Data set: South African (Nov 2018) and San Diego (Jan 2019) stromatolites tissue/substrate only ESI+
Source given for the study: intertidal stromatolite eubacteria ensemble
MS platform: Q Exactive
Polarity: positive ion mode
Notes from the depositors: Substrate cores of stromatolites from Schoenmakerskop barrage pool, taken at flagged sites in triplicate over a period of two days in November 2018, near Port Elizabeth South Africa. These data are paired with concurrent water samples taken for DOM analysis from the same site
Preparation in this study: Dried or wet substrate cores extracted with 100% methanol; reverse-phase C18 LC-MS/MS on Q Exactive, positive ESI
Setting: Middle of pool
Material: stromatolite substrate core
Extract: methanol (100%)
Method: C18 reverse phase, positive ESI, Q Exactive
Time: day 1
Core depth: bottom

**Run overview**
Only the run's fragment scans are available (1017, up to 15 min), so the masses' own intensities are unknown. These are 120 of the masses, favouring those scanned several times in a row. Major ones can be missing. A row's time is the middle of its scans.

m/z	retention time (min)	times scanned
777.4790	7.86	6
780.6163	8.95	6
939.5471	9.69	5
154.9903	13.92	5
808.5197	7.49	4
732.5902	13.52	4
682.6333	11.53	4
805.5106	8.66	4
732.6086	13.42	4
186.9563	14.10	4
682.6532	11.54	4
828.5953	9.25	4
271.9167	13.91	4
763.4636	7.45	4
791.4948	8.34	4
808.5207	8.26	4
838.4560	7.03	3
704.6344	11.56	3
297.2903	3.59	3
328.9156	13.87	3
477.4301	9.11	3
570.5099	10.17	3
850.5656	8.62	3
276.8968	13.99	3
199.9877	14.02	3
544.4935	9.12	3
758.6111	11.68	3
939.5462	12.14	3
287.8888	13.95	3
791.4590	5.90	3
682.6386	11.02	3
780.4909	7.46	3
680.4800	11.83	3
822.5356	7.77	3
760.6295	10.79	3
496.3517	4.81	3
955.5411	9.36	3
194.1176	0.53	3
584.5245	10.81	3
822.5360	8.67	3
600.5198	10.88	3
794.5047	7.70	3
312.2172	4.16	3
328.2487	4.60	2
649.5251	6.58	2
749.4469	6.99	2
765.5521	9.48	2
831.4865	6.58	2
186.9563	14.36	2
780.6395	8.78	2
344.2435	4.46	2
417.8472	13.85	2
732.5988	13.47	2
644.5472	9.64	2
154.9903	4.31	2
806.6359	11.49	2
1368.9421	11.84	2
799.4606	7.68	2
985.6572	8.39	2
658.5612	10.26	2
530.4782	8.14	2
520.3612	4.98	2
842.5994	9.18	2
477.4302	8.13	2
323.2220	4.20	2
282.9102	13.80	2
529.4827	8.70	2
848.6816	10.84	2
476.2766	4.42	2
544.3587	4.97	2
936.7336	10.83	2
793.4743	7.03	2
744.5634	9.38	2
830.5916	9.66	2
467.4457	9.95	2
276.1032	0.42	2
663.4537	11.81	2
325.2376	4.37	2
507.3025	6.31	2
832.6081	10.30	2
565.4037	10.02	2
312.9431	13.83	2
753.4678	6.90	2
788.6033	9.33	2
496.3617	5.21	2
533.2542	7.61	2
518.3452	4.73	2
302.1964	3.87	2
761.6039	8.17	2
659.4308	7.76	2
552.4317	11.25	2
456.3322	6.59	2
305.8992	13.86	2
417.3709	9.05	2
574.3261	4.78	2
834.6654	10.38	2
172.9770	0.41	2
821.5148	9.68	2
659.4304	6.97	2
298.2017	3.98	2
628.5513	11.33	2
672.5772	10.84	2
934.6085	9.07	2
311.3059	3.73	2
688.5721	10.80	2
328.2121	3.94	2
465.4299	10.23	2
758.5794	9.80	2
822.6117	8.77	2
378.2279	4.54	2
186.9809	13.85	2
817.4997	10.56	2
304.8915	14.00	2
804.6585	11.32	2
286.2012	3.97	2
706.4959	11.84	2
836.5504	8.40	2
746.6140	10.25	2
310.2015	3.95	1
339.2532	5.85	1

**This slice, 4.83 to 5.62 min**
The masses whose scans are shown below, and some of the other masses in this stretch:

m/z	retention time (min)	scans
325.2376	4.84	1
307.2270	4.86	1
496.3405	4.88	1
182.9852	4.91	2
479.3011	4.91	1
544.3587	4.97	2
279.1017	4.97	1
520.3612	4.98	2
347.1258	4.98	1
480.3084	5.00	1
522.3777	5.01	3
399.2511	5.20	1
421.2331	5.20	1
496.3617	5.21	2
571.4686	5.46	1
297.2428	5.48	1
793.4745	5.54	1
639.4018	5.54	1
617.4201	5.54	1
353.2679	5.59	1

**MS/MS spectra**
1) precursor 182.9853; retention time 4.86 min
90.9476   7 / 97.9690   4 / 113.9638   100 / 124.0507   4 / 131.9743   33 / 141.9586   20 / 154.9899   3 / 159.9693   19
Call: Likely inorganic or metal-containing ion. (p = 0.80)

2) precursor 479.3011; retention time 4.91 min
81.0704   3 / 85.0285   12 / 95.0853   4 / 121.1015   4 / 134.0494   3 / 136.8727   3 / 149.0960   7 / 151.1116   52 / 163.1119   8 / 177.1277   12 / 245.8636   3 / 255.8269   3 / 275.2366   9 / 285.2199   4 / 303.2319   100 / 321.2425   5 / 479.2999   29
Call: The ion is C27H43O7+. (p = 0.94).
Peak assignments: m/z 85.0285 C4H5O2+ | m/z 121.1015 C9H13+ | m/z 149.0960 C10H13O+ | m/z 151.1116 C10H15O+ | m/z 163.1119 C11H15O+ | m/z 177.1277 C12H17O+ | m/z 275.2366 C19H31O+ | m/z 303.2319 C20H31O2+ loss of C7H12O5 | m/z 321.2425 C20H33O3+ loss of C7H10O4 | m/z 479.2999 C27H43O7+ precursor

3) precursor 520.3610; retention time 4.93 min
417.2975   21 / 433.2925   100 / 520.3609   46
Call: Tentative composition C28H51NNaO6+. This scan alone may not settle the call. (p = 0.84).
Peak assignments: m/z 417.2975 C24H42NaO4+ loss of C4H9NO2 | m/z 433.2925 C24H42NaO5+ loss of C4H9NO | m/z 520.3609 C28H51NNaO6+ precursor

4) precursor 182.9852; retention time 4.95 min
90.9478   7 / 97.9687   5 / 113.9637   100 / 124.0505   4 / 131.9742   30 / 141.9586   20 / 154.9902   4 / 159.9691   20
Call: Likely inorganic or metal-containing ion. (p = 0.80)

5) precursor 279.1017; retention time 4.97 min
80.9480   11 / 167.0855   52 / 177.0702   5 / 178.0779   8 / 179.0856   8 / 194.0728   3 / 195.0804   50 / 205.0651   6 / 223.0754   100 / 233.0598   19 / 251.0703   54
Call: The ion is C18H15O3+. (p = 1.00).
Peak assignments: m/z 167.0855 C13H11+ loss of C5H4O3 | m/z 177.0702 C14H9+ loss of C4H6O3 | m/z 179.0856 C14H11+ loss of C4H4O3 | m/z 195.0804 C14H11O+ loss of C4H4O2 | m/z 205.0651 C15H9O+ loss of C3H6O2 | m/z 223.0754 C15H11O2+ loss of C3H4O | m/z 233.0598 C16H9O2+ loss of C2H6O | m/z 251.0703 C16H11O3+ loss of C2H4

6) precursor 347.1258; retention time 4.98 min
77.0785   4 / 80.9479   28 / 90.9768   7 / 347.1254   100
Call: The ion is C20H20NaO4+. Another ion of the same compound would help confirm this.

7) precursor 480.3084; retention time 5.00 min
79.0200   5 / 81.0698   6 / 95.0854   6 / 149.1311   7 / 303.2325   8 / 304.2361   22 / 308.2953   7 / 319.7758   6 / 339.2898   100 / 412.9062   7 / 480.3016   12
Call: Fragments are those of a lysophosphatidylethanolamine. Mass fits LPE 18:1, C23H46NO7P, as [M+H]+.
Peak assignments: m/z 81.0698 C6H9+ | m/z 95.0854 C7H11+ | m/z 303.2325 C20H31O2+ | m/z 308.2953 C20H38NO+ loss of C3H9O6P | m/z 339.2898 C21H39O3+ loss of C2H8NO4P

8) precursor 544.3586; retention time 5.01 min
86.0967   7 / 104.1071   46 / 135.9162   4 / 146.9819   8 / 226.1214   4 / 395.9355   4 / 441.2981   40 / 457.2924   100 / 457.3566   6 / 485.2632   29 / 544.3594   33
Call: Fragments with one fitting formula: 104.1071 C5H14NO+, 86.0967 C5H12N+. Possible markers: 104.1071 (choline).

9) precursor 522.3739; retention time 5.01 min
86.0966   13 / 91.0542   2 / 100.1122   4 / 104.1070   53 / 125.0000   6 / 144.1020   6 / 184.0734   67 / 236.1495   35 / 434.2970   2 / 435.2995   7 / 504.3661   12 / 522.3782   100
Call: Fragments with one fitting formula: 144.1020 C7H14NO2+, 104.1070 C5H14NO+, 100.1122 C6H14N+, 86.0966 C5H12N+. Possible markers: 104.1070 (choline).

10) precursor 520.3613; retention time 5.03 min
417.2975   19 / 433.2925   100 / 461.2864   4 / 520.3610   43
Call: Tentative composition C28H51NNaO6+. This scan alone may not settle the call. (p = 0.83).
Peak assignments: m/z 417.2975 C24H42NaO4+ loss of C4H9NO2 | m/z 433.2925 C24H42NaO5+ loss of C4H9NO | m/z 461.2864 C25H42NaO6+ loss of C3H9N | m/z 520.3610 C28H51NNaO6+ precursor

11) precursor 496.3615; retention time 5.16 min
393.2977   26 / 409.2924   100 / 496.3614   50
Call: Tentative composition C26H51NNaO6+. This scan alone may not settle the call. (p = 0.72).
Peak assignments: m/z 393.2977 C22H42NaO4+ loss of C4H9NO2 | m/z 409.2924 C22H42NaO5+ loss of C4H9NO | m/z 496.3614 C26H51NNaO6+ precursor

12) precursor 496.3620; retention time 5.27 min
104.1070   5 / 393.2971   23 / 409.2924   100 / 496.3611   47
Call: Tentative composition C26H51NNaO6+. This scan alone may not settle the call. (p = 0.66).
Peak assignments: m/z 104.1070 C5H14NO+ | m/z 393.2971 C22H42NaO4+ loss of C4H9NO2 | m/z 409.2924 C22H42NaO5+ loss of C4H9NO | m/z 496.3611 C26H51NNaO6+ precursor

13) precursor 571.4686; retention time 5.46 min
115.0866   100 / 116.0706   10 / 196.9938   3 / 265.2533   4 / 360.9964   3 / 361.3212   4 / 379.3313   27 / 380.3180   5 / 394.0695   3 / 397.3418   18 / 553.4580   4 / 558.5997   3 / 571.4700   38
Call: Likely formula C32H62N2O6 ([M+H]+, ion C32H63N2O6+). (p = 0.99).
Peak assignments: m/z 115.0866 C5H11N2O+ | m/z 116.0706 C5H10NO2+ | m/z 379.3313 C23H43N2O2+ loss of C9H20O4 | m/z 397.3418 C23H45N2O3+ loss of C9H18O3 | m/z 571.4700 C32H63N2O6+ precursor

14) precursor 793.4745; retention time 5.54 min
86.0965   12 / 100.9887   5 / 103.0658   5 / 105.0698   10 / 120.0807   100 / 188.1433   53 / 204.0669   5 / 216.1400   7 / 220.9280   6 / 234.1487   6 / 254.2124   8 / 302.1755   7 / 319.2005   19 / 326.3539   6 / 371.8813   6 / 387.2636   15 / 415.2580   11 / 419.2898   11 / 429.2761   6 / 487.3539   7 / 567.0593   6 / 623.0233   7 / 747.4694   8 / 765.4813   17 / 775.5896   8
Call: Neutral losses: CO to 765.4813. Fragments with one fitting formula: 120.0807 C8H10N+, 105.0698 C8H9+, 86.0965 C5H12N+. Possible markers: 120.0807 (phenylalanine immonium).

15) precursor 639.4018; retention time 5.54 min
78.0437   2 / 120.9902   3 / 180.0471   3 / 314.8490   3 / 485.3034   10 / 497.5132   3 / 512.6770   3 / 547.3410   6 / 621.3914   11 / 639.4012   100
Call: Likely formula C40H56O5 ([M+Na]+, ion C40H56NaO5+). (p = 0.90). Likely class: Prenol lipids. This scan alone may not settle the call.
Peak assignments: m/z 120.9902 C4H2NaO3+ | m/z 621.3914 C40H54NaO4+ loss of H2O | m/z 639.4012 C40H56NaO5+ precursor
Possible structures for C40H56O5 [M+Na]+ (probability): Fucoxanthinol, CC(C=C=C1C(C)(C)CC(O)CC1(C)O)=CC=CC(C)=CC=CC=C(C)C=CC=C(C)C(=O)CC12OC1(C)CC(O)CC2(C)C, p=0.23 | Allenicmytiloxanthin, CC(C=C=C1C(C)(C)CC(O)CC1(C)O)=CC=CC(C)=CC=CC=C(C)C=CC=C(C)C(O)=CC(=O)C1(C)CC(O)CC1(C)C, p=0.03 | none of these, p=0.74

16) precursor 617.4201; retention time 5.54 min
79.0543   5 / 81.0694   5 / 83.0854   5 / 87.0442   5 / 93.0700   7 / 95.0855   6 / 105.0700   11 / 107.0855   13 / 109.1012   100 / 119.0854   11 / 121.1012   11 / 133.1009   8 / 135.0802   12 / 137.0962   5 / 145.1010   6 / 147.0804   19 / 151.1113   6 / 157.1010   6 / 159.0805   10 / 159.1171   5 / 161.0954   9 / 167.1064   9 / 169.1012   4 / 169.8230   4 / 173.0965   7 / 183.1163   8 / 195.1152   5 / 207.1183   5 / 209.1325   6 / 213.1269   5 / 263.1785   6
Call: Comes out with scan 15, and together they fit one molecule, C40H56O5, as [M+Na]+ there and [M+H]+ here. So this ion is probably C40H57O5+.
Peak assignments: m/z 79.0543 C6H7+ | m/z 81.0694 C6H9+ | m/z 83.0854 C6H11+ | m/z 87.0442 C4H7O2+ | m/z 93.0700 C7H9+ | m/z 95.0855 C7H11+ | m/z 105.0700 C8H9+ | m/z 107.0855 C8H11+ | m/z 109.1012 C8H13+ | m/z 119.0854 C9H11+ | m/z 121.1012 C9H13+ | m/z 133.1009 C10H13+ | m/z 135.0802 C9H11O+ | m/z 137.0962 C9H13O+ | m/z 145.1010 C11H13+ | m/z 147.0804 C10H11O+ | m/z 151.1113 C10H15O+ | m/z 157.1010 C12H13+ | m/z 159.0805 C11H11O+ | m/z 159.1171 C12H15+ | m/z 161.0954 C11H13O+ | m/z 167.1064 C10H15O2+ | m/z 169.1012 C13H13+ | m/z 173.0965 C12H13O+ | m/z 183.1163 C14H15+ | m/z 209.1325 C16H17+ | m/z 213.1269 C15H17O+ | m/z 263.1785 C20H23+

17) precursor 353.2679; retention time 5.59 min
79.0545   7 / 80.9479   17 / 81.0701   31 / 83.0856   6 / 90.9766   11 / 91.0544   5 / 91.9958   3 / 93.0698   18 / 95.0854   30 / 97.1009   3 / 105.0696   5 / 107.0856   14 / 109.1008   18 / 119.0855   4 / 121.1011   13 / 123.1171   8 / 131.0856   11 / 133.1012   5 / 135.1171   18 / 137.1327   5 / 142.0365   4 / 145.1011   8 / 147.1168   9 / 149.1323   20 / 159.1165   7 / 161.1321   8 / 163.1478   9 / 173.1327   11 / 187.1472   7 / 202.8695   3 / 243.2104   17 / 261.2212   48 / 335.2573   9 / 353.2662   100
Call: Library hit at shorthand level: MG 18:3 | C21H36O4 | [M+H]+.
Peak assignments: m/z 79.0545 C6H7+ | m/z 81.0701 C6H9+ | m/z 83.0856 C6H11+ | m/z 91.0544 C7H7+ | m/z 93.0698 C7H9+ | m/z 95.0854 C7H11+ | m/z 97.1009 C7H13+ | m/z 105.0696 C8H9+ | m/z 107.0856 C8H11+ | m/z 109.1008 C8H13+ | m/z 119.0855 C9H11+ | m/z 121.1011 C9H13+ | m/z 123.1171 C9H15+ | m/z 131.0856 C10H11+ | m/z 133.1012 C10H13+ | m/z 135.1171 C10H15+ | m/z 137.1327 C10H17+ | m/z 145.1011 C11H13+ | m/z 147.1168 C11H15+ | m/z 149.1323 C11H17+ | m/z 159.1165 C12H15+ | m/z 161.1321 C12H17+ loss of C9H20O4 | m/z 163.1478 C12H19+ loss of C9H18O4 | m/z 173.1327 C13H17+ | m/z 187.1472 C14H19+ | m/z 243.2104 C18H27+ | m/z 261.2212 C18H29O+ loss of C3H8O3 | m/z 335.2573 C21H35O3+ loss of H2O | m/z 353.2662 C21H37O4+ precursor

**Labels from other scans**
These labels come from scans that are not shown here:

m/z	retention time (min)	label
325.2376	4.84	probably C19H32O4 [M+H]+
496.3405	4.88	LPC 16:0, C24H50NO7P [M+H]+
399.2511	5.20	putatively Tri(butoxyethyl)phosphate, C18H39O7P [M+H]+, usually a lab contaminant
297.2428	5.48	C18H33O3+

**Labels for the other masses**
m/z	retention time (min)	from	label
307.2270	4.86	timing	probably [M+H-H2O]+ of the molecule that gives 325.2376 (C19H32O4)
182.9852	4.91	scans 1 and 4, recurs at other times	probably an inorganic or metal-containing ion (perhaps background, or a peak's tail)
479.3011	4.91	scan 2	C27H43O7+
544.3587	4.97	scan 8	not assigned
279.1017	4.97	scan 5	C18H15O3+
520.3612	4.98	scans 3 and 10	tentatively C28H51NNaO6+
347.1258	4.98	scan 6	probably C20H20NaO4+
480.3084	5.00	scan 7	LPE 18:1, C23H46NO7P [M+H]+
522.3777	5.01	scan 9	not assigned
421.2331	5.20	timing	probably [M+Na]+ of the molecule that gives 399.2511 (putatively Tri(butoxyethyl)phosphate), usually a lab contaminant
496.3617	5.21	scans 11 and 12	tentatively C26H51NNaO6+
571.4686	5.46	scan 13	probably C32H62N2O6 [M+H]+
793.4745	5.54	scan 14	not assigned
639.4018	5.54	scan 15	probably C40H56O5 [M+Na]+
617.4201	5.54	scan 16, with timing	probably [M+H]+ of the molecule that gives 639.4018 (C40H56O5)
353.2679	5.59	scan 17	putatively MG 18:3, C21H36O4 [M+H]+

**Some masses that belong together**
- At 4.84 min, 2 masses probably come from one molecule, C19H32O4: 325.2376 [M+H]+ and 307.2270 [M+H-H2O]+.
- At 5.20 min, 2 masses probably come from one molecule, putatively Tri(butoxyethyl)phosphate (C18H39O7P), usually a lab contaminant: 399.2511 [M+H]+ and 421.2331 [M+Na]+.
- At 5.54 min, 2 masses probably come from one molecule, C40H56O5: 639.4018 [M+Na]+ and 617.4201 [M+H]+.